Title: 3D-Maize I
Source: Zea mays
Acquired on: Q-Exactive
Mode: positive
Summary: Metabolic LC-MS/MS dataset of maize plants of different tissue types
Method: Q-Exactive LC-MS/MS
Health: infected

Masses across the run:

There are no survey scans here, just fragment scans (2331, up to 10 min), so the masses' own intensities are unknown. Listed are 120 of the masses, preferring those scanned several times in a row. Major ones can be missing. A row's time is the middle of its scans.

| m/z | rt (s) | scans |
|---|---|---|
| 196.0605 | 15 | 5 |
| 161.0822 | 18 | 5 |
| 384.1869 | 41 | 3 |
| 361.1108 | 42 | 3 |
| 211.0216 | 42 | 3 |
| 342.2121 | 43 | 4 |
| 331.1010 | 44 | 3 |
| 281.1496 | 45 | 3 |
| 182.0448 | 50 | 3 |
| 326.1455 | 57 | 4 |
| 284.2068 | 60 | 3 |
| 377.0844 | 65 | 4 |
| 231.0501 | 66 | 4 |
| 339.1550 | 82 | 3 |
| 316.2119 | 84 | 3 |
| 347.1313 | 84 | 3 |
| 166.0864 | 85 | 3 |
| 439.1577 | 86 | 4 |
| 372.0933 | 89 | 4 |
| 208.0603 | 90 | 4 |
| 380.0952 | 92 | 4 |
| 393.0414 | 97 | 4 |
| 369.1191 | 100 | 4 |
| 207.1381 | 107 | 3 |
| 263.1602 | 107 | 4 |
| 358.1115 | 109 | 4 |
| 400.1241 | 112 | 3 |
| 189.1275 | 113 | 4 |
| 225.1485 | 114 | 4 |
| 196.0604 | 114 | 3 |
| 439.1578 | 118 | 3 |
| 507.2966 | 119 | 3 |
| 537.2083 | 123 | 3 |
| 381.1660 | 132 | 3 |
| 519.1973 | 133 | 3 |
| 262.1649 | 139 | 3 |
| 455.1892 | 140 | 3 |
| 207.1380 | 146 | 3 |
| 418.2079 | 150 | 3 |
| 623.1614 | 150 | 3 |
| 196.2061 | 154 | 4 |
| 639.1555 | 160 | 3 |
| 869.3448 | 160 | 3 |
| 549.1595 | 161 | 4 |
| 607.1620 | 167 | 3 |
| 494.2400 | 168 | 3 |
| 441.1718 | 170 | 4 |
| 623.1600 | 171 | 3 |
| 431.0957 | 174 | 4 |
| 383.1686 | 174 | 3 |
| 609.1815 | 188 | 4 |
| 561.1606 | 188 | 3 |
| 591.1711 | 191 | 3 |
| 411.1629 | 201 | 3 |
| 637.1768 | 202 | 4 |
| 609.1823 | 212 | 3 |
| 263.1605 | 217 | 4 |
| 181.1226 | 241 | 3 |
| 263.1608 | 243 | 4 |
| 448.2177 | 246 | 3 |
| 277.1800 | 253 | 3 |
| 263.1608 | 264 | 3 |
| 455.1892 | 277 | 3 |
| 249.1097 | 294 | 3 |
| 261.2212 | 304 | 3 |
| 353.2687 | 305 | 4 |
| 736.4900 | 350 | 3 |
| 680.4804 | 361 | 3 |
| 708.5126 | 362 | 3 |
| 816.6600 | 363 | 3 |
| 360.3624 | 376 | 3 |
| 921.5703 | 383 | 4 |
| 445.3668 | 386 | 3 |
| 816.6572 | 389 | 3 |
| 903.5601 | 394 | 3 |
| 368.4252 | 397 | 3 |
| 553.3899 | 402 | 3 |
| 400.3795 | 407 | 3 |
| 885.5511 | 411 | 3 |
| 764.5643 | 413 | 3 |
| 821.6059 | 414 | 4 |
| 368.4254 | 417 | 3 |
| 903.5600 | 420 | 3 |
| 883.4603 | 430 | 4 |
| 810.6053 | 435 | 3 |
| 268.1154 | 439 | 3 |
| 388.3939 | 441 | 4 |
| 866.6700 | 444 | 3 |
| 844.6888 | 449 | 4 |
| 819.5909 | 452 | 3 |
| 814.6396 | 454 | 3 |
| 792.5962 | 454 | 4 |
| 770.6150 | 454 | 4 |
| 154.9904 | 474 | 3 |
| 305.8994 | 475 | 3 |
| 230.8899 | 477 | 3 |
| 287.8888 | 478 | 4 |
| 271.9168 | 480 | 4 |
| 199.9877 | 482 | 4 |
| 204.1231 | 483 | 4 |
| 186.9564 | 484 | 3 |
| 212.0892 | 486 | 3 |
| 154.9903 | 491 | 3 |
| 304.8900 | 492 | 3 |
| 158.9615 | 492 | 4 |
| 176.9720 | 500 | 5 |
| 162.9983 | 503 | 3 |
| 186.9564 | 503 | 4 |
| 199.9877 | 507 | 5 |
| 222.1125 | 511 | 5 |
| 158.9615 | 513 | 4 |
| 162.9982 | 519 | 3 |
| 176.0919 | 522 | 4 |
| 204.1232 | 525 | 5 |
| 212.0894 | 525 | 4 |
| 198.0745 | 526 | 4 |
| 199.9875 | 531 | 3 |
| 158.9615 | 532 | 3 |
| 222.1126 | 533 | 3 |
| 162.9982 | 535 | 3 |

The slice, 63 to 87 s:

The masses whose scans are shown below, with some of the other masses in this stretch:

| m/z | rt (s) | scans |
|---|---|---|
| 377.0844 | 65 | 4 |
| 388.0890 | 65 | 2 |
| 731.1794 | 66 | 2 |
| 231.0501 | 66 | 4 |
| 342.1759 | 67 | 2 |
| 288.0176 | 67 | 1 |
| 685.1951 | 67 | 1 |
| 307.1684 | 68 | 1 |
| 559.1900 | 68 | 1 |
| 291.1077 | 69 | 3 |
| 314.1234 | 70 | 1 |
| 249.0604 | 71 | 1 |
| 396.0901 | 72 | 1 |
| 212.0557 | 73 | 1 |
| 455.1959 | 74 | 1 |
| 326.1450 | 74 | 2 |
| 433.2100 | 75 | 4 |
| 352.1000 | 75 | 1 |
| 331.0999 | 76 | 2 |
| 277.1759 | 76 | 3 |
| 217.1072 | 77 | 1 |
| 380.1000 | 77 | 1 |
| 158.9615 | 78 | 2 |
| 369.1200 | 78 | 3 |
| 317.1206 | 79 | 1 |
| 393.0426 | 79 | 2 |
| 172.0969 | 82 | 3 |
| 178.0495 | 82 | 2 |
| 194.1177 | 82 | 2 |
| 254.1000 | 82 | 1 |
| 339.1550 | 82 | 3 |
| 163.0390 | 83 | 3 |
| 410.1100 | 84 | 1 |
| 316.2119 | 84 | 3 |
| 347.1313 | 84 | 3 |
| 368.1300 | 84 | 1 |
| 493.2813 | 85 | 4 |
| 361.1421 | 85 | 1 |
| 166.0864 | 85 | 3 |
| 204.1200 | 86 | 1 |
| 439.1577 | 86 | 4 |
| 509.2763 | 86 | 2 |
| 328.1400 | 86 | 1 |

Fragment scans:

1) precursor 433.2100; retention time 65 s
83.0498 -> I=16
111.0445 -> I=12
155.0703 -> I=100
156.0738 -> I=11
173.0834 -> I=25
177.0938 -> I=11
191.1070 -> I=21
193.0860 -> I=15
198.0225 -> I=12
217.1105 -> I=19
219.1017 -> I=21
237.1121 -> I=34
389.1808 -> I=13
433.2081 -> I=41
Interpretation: By mass alone: 111.0445 C6H7O2+, 83.0498 C5H7O+.

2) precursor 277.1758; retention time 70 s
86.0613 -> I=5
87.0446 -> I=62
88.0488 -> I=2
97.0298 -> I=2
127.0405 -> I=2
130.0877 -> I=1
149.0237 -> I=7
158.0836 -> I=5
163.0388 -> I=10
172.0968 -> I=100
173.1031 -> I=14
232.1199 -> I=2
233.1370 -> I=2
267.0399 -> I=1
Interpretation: Tentative composition C12H25N2O5+. Estimated probability 0.90.
Fragment ions:
  87.0446 C4H7O2+
  149.0237 C8H5O3+
  172.0968 C8H14NO3+

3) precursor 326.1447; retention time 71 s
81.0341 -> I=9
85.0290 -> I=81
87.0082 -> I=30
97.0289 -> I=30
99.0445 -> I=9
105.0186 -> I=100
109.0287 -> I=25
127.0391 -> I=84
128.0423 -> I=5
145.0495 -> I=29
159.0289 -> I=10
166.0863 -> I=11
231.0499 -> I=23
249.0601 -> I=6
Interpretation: Likely formula C12H20O9 ([M+NH4]+, ion C12H24NO9+). Estimated probability 0.99. Class: Organooxygen compounds.
Possible structures for C12H20O9 [M+NH4]+ (probability):
  CC(C)OC1OC(COC(=O)CC(=O)O)C(O)C(O)C1O (in silico), p=15%
  CCCOC1OC(COC(=O)CC(=O)O)C(O)C(O)C1O (in silico), p=7%
  other, p=78%
Fragment ions:
  81.0341 C5H5O+
  85.0290 C4H5O2+
  87.0082 C3H3O3+
  97.0289 C5H5O2+
  99.0445 C5H7O2+
  105.0186 C3H5O4+
  109.0287 C6H5O2+
  127.0391 C6H7O3+
  145.0495 C6H9O4+
  159.0289 C6H7O5+
  166.0863 C9H12NO2+
  231.0499 C9H11O7+
  249.0601 C9H13O8+

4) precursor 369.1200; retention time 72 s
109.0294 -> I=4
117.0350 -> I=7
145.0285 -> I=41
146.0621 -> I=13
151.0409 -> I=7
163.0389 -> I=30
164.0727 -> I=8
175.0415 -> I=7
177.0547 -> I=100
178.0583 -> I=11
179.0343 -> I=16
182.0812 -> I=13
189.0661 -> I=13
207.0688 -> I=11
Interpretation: Likely formula C17H20O9 ([M+H]+, ion C17H21O9+). Estimated probability 0.86.
Possible structures for C17H20O9 [M+H]+ (probability):
  3-O-Feruloylquinic acid, COc1cc(C=CC(=O)OC2CC(O)(C(=O)O)CC(O)C2O)ccc1O, p=18%
  other, p=82%
Fragment ions:
  145.0285 C9H5O2+
  163.0389 C9H7O3+
  177.0547 C10H9O3+
  179.0343 C9H7O4+

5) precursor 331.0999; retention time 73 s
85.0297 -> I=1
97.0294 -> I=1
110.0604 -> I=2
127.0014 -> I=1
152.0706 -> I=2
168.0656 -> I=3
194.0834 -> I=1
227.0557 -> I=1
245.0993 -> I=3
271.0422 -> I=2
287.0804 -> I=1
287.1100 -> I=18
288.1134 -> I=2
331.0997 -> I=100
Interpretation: Elutes with scan 3, and the two masses fit one molecule, C12H20O9, as [M+NH4]+ there and [M+Na]+ here. That would make the ion C12H20NaO9+.
Fragment ions:
  127.0014 C3H4NaO4+
  227.0557 C10H11O6+
  245.0993 C9H18NaO6+
  271.0422 C9H12NaO8+
  287.1100 C11H20NaO7+
  331.0997 C12H20NaO9+ (precursor)

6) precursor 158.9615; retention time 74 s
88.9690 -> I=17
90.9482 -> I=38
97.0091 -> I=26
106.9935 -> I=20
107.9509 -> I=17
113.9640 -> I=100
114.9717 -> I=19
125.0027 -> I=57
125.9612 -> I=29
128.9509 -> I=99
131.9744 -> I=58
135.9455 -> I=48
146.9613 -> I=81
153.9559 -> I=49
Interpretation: Reads as salt cluster ion. Estimated probability 0.80.

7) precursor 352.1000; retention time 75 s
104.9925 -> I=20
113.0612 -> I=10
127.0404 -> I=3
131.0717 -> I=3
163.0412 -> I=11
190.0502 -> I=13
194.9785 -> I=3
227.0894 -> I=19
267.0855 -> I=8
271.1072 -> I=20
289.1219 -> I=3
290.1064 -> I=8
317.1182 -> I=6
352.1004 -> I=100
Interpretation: Composition C14H19NNaO8+; not identified further. This scan alone may not settle the call.

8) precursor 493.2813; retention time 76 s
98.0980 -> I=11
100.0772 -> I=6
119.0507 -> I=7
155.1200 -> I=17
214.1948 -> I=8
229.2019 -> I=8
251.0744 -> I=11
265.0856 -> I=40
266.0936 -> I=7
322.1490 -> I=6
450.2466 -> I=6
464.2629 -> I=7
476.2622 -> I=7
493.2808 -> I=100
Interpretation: Composition C28H37N4O4+; not identified further. This scan alone may not settle the call.

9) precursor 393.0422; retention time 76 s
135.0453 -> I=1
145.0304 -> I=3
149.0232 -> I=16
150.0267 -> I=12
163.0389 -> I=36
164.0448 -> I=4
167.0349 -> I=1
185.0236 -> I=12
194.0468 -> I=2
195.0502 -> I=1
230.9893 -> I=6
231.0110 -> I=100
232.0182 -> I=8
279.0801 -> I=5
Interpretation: [M+Na]+ of C15H14O11; best candidate, uncertain: 2-O-Caffeoylhydroxycitric acid, O=C(O)CC(O)(C(=O)O)C(OC(=O)C=Cc1ccc(O)c(O)c1)C(=O)O. Estimated probability 0.59.
Possible structures for C15H14O11 [M+Na]+ (probability):
  2-O-Caffeoylhydroxycitric acid, O=C(O)CC(O)(C(=O)O)C(OC(=O)C=Cc1ccc(O)c(O)c1)C(=O)O, p=59%
  other, p=41%
Fragment ions:
  149.0232 C8H5O3+
  163.0389 C9H7O3+
  231.0110 C6H8NaO8+

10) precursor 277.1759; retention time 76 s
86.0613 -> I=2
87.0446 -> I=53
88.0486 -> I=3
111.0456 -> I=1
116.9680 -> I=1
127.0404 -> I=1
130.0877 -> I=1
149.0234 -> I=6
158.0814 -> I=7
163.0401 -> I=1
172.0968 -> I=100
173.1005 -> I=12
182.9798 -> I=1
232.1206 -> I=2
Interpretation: Tentative composition C12H25N2O5+. Estimated probability 0.90.
Fragment ions:
  87.0446 C4H7O2+
  149.0234 C8H5O3+
  158.0814 C7H12NO3+
  172.0968 C8H14NO3+

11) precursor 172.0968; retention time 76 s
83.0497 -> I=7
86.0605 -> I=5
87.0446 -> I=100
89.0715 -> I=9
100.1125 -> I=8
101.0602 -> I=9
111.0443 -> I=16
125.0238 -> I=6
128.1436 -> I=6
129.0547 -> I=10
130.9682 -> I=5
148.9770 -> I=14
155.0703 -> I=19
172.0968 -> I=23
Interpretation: Composition C8H14NO3+; not identified further. Estimated probability 0.99.
Fragment ions:
  83.0497 C5H7O+
  86.0605 C4H8NO+
  87.0446 C4H7O2+
  100.1125 C6H14N+
  101.0602 C5H9O2+
  111.0443 C6H7O2+
  129.0547 C6H9O3+
  155.0703 C8H11O3+
  172.0968 C8H14NO3+ (precursor)

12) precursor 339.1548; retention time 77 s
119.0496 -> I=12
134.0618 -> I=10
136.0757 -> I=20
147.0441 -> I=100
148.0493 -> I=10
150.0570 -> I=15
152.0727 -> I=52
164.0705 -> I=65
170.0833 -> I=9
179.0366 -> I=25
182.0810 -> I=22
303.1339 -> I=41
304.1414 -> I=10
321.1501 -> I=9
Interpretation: Tentative composition C16H23N2O6+. Estimated probability 0.55.
Fragment ions:
  119.0496 C8H7O+
  136.0757 C8H10NO+
  147.0441 C9H7O2+
  164.0705 C9H10NO2+
  182.0810 C9H12NO3+
  303.1339 C16H19N2O4+

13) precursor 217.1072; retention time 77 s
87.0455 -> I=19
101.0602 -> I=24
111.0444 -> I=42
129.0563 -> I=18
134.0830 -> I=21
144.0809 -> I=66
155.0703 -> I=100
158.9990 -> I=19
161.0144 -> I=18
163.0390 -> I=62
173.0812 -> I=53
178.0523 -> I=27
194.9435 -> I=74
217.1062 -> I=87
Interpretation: Tentative composition C10H17O5+. Some main peaks are unassigned, so the spectrum may be mixed.

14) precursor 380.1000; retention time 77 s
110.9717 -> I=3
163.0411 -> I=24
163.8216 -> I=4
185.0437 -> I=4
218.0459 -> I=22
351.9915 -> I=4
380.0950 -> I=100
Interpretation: Formula candidates: C17H19ClN3O5+ 0.10.

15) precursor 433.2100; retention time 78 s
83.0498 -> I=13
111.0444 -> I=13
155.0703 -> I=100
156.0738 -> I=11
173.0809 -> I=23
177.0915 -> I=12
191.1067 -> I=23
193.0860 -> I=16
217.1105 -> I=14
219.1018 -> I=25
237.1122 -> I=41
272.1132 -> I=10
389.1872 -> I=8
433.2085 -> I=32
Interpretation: By mass alone: 111.0444 C6H7O2+, 83.0498 C5H7O+.

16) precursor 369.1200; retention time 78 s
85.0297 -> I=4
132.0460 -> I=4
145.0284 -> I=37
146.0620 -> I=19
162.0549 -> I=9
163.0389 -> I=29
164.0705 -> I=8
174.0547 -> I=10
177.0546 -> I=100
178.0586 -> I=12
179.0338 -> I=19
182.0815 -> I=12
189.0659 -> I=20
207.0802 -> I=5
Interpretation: [M+H]+ of C17H20O9; a weak lead is 3-O-Feruloylquinic acid, COc1cc(C=CC(=O)OC2CC(O)(C(=O)O)CC(O)C2O)ccc1O or something close to it. Estimated probability 0.56. Class: Cinnamic acids and derivatives.
Possible structures for C17H20O9 [M+H]+ (probability):
  3-O-Feruloylquinic acid, COc1cc(C=CC(=O)OC2CC(O)(C(=O)O)CC(O)C2O)ccc1O, p=17%
  other, p=83%
Fragment ions:
  145.0284 C9H5O2+
  163.0389 C9H7O3+
  177.0546 C10H9O3+
  179.0338 C9H7O4+
  207.0802 C15H11O+

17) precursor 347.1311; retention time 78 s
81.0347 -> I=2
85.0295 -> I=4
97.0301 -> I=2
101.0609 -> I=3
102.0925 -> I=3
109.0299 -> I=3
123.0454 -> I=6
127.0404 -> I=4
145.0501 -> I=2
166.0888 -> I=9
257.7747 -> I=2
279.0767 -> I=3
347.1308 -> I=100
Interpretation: Tentative composition C13H24NaO9+. This scan alone may not settle the call.

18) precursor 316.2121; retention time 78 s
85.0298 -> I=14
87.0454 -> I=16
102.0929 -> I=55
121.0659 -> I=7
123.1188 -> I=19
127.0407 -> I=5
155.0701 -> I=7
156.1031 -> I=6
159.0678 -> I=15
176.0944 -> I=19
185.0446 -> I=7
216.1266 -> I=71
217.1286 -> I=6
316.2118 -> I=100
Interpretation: Tentative composition C16H30NO5+. This scan alone may not settle the call. Some main peaks are unassigned, so the spectrum may be mixed.

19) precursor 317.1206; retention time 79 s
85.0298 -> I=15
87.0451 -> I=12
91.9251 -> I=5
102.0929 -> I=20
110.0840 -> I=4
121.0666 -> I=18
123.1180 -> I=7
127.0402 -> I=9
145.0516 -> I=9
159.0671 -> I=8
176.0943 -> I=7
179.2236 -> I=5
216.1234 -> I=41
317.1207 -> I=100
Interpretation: Tentative composition C12H22NaO8+. This scan alone may not settle the call.

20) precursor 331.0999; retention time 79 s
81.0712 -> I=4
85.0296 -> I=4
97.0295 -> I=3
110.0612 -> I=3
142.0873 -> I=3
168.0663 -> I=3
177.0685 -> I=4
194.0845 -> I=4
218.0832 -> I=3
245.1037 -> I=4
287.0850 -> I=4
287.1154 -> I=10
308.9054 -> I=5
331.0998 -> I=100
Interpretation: Elutes with scan 3, and together they fit one molecule, C12H20O9, as [M+NH4]+ there and [M+Na]+ here. The ion is then C12H20NaO9+.

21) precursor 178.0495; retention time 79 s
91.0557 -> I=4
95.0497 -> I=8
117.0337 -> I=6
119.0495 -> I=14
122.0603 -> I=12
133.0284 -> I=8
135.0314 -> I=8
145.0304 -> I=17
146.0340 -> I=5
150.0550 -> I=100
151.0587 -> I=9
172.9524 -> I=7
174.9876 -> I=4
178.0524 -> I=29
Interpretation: Likely formula C9H7NO3 ([M+H]+, ion C9H8NO3+). Estimated probability 0.79.
Possible structures for C9H7NO3 [M+H]+ (probability):
  5-Methoxyisatin, COc1ccc2c(c1)C(=O)C(=O)N2, p=18%
  other, p=82%
Fragment ions:
  95.0497 C6H7O+
  117.0337 C8H5O+
  119.0495 C8H7O+
  122.0603 C7H8NO+
  133.0284 C8H5O2+
  150.0550 C8H8NO2+

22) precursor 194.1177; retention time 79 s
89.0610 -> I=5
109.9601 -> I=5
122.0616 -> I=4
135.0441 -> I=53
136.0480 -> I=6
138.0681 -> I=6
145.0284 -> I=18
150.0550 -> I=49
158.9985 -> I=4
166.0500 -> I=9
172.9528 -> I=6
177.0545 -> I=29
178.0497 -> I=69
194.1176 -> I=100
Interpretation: Tentative composition C11H16NO2+.

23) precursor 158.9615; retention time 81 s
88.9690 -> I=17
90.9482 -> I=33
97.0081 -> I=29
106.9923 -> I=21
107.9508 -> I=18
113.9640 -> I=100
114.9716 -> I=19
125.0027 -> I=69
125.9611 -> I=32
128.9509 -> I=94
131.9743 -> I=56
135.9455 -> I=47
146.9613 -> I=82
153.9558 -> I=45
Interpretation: Reads as salt cluster ion. Estimated probability 0.80.

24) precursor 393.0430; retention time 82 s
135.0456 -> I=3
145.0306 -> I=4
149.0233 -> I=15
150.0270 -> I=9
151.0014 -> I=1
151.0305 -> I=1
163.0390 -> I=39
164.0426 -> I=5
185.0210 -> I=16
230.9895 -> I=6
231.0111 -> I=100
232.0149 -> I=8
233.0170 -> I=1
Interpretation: [M+Na]+ of C15H14O11; best candidate, uncertain: 2-O-Caffeoylhydroxycitric acid, O=C(O)CC(O)(C(=O)O)C(OC(=O)C=Cc1ccc(O)c(O)c1)C(=O)O. Estimated probability 0.59.
Possible structures for C15H14O11 [M+Na]+ (probability):
  2-O-Caffeoylhydroxycitric acid, O=C(O)CC(O)(C(=O)O)C(OC(=O)C=Cc1ccc(O)c(O)c1)C(=O)O, p=59%
  other, p=41%
Fragment ions:
  149.0233 C8H5O3+
  163.0390 C9H7O3+
  185.0210 C9H6NaO3+
  231.0111 C6H8NaO8+

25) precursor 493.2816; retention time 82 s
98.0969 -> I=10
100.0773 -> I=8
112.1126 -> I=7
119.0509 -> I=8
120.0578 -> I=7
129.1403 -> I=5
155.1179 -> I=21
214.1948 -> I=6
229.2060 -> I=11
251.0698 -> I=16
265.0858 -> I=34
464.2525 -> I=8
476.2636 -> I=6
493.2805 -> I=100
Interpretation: [M+H]+ of C28H36N4O4; a weak lead is O=C1C2c3cc(ccc3OC2c2ccc(O)cc2)C2CC(O)=NCCCN1CCCCNCCCN2 or something close to it. Estimated probability 0.51. Class: 2-arylbenzofuran flavonoids. This scan alone may not settle the call.
Possible structures for C28H36N4O4 [M+H]+ (probability):
  O=C1C2c3cc(ccc3OC2c2ccc(O)cc2)C2CC(O)=NCCCN1CCCCNCCCN2, p=30%
  O=C1CC2NCCCCNCCCN(CCCN1)C(=O)C1c3cc2ccc3OC1c1ccc(O)cc1, p=7%
  O=C1CC2NCCCNCCCCN(CCCN1)C(=O)C=Cc1ccc(O)c(c1)Oc1ccc2cc1, p=6%
  O=C1CC2NCCCNCCCCN(CCCN1)C(=O)C1c3c(cccc32)OC1c1ccc(O)cc1, p=5%
  other, p=52%
Fragment ions:
  98.0969 C6H12N+
  112.1126 C7H14N+
  120.0578 C8H8O+•
  155.1179 C8H15N2O+
  265.0858 C17H13O3+
  493.2805 C28H37N4O4+ (precursor)

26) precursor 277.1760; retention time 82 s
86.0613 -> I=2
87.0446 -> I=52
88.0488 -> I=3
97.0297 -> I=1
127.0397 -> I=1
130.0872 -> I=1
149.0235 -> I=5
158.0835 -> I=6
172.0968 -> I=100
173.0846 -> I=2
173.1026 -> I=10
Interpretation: Tentative composition C12H25N2O5+. Estimated probability 0.90.
Fragment ions:
  87.0446 C4H7O2+
  149.0235 C8H5O3+
  172.0968 C8H14NO3+

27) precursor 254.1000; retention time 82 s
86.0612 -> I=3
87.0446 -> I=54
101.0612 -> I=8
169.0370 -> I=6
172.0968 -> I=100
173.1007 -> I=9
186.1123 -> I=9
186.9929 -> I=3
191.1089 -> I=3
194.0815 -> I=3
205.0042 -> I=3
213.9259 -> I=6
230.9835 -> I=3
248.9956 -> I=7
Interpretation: [M+Na]+ of C10H17NO5; best candidate, uncertain: 2-[acetyl(2-acetyloxyethyl)amino]ethyl acetate, CC(=O)OCCN(CCOC(C)=O)C(C)=O. Estimated probability 0.63. Class: Carboxylic acids and derivatives.
Possible structures for C10H17NO5 [M+Na]+ (probability):
  2-[acetyl(2-acetyloxyethyl)amino]ethyl acetate, CC(=O)OCCN(CCOC(C)=O)C(C)=O, p=63%
  other, p=37%
Fragment ions:
  87.0446 C4H7O2+
  172.0968 C8H14NO3+
  186.1123 C9H16NO3+

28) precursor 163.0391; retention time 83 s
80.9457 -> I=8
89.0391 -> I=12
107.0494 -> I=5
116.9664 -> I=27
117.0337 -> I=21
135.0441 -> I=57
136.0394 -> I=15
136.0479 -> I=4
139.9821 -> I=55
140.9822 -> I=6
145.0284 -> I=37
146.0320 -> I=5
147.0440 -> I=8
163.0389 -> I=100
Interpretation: Tentative composition C9H7O3+. Estimated probability 0.81.
Fragment ions:
  89.0391 C7H5+
  107.0494 C7H7O+
  117.0337 C8H5O+
  135.0441 C8H7O2+
  145.0284 C9H5O2+
  163.0389 C9H7O3+ (precursor)

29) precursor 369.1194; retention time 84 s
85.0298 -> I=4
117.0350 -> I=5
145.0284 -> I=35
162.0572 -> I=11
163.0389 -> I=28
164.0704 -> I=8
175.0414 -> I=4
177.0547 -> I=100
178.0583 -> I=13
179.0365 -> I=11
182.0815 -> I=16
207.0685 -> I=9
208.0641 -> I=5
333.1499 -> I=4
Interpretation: Likely formula C17H20O9 ([M+H]+, ion C17H21O9+). This scan alone may not settle the call. Estimated probability 0.75.
Possible structures for C17H20O9 [M+H]+ (probability):
  4-Feruloylquinic acid, COc1cc(C=CC(=O)OC2C(O)CC(O)(C(=O)O)CC2O)ccc1O, p=13%
  3-O-Feruloylquinic acid, COc1cc(C=CC(=O)OC2CC(O)(C(=O)O)CC(O)C2O)ccc1O, p=10%
  Methyl chlorogenate, COC(=O)C1(O)CC(O)C(O)C(OC(=O)C=Cc2ccc(O)c(O)c2)C1, p=3%
  other, p=74%
Fragment ions:
  145.0284 C9H5O2+
  163.0389 C9H7O3+
  177.0547 C10H9O3+

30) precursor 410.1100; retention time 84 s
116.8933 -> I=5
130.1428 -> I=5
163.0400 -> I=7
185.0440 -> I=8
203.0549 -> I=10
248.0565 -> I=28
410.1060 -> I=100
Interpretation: Formula candidates: C18H20NO10+ 0.23. Precursor loses C6H10O5 to 248.0565.

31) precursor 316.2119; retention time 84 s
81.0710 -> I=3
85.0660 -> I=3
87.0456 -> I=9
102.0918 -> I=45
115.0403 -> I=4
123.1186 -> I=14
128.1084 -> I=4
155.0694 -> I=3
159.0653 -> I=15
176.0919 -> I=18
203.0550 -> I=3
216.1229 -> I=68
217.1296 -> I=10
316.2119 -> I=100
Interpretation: [M+H]+ of C16H29NO5; a weak lead is COC(=O)CCC(=O)OCCN1C(C)(C)CC(O)CC1(C)C or something close to it. This scan alone may not settle the call. Estimated probability 0.52.
Possible structures for C16H29NO5 [M+H]+ (probability):
  COC(=O)CCC(=O)OCCN1C(C)(C)CC(O)CC1(C)C, p=29%
  C=C(CC(=O)OC)OOCCN1C(C)(C)CC(O)CC1(C)C, p=6%
  COC(=O)CCC(=O)OCCN1C(C)(C)CCC(O)C1(C)C, p=4%
  COC(=O)CCC(=O)OC1CC(C)(C)N(CCO)C(C)(C)C1 (in silico), p=3%
  other, p=58%
Fragment ions:
  81.0710 C6H9+
  102.0918 C5H12NO+
  159.0653 C7H11O4+
  176.0919 C7H14NO4+
  216.1229 C10H18NO4+
  316.2119 C16H30NO5+ (precursor)

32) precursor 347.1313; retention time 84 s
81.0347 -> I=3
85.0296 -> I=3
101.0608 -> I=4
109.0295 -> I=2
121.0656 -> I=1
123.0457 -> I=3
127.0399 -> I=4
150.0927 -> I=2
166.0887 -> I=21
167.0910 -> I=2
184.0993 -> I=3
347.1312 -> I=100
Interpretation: Tentative composition C13H24NaO9+. This scan alone may not settle the call.

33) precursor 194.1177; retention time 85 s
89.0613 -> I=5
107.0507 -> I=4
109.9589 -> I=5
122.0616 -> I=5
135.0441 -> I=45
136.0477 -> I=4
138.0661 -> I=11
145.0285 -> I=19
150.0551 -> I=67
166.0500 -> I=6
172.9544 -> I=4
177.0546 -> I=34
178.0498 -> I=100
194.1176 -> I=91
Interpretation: Composition C11H16NO2+; not identified further. This scan alone may not settle the call.

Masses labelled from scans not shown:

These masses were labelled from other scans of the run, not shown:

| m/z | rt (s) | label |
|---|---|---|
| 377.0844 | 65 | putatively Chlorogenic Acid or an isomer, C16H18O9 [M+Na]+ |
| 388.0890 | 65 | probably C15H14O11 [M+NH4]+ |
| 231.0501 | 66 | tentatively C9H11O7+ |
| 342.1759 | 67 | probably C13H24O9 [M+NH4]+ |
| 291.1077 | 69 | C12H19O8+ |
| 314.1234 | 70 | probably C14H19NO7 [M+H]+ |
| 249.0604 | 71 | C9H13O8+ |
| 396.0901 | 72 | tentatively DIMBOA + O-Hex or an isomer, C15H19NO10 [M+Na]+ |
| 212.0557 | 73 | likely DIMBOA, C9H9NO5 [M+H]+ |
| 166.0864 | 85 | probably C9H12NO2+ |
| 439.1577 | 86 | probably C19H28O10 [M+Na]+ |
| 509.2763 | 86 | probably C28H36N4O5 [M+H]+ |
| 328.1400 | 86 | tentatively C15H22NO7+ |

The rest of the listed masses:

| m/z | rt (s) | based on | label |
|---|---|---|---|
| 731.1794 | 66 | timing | probably [2M+Na]+ of the molecule that gives 377.0844 (putatively Chlorogenic Acid or an isomer) |
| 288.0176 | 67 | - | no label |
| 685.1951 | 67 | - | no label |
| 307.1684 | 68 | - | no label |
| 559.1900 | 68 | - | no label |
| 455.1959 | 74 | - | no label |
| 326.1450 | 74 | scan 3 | probably C12H20O9 [M+NH4]+ |
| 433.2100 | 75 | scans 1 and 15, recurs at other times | no label (perhaps background, or a peak's tail) |
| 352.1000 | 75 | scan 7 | probably C14H19NNaO8+ |
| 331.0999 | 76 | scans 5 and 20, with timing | probably [M+Na]+ of the molecule that gives 326.1450 (C12H20O9) |
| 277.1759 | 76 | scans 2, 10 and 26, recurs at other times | tentatively C12H25N2O5+ (perhaps background, or a peak's tail) |
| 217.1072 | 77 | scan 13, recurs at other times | tentatively C10H17O5+ (the spectrum may be mixed) (perhaps background, or a peak's tail) |
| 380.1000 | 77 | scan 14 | no label |
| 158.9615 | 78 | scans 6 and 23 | probably a salt cluster ion |
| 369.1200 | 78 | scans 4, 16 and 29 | tentatively 3-O-Feruloylquinic acid or an isomer, C17H20O9 [M+H]+ |
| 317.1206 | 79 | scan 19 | tentatively C12H22NaO8+ |
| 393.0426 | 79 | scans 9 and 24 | tentatively 2-O-Caffeoylhydroxycitric acid, C15H14O11 [M+Na]+ |
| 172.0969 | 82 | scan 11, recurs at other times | C8H14NO3+ (perhaps background, or a peak's tail) |
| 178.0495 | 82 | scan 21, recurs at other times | probably C9H7NO3 [M+H]+ (perhaps background, or a peak's tail) |
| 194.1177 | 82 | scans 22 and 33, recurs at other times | tentatively C11H16NO2+ (perhaps background, or a peak's tail) |
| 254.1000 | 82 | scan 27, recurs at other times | tentatively 2-[acetyl(2-acetyloxyethyl)amino]ethyl acetate, C10H17NO5 [M+Na]+, usually a lab contaminant (perhaps background, or a peak's tail) |
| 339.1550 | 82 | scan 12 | tentatively C16H23N2O6+ |
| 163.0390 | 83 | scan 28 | tentatively C9H7O3+ |
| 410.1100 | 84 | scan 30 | no label |
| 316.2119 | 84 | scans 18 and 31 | tentatively COC(=O)CCC(=O)OCCN1C(C)(C)CC(O)CC1(C)C or an isomer, C16H29NO5 [M+H]+, usually a lab contaminant |
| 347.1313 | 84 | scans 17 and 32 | tentatively C13H24NaO9+ |
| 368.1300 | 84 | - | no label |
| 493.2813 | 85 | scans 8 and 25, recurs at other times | tentatively O=C1C2c3cc(ccc3OC2c2ccc(O)cc2)C2CC(O)=NCCCN1CCCCNCCCN2 or an isomer, C28H36N4O4 [M+H]+ (perhaps background, or a peak's tail) |
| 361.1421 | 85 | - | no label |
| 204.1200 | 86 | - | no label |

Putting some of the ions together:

- At 65 s, 2 masses probably come from one molecule, putatively Chlorogenic Acid or an isomer (C16H18O9): 377.0844 [M+Na]+ and 731.1794 [2M+Na]+.
- At 74 s, 2 masses probably come from one molecule, C12H20O9: 326.1450 [M+NH4]+ and 331.0999 [M+Na]+.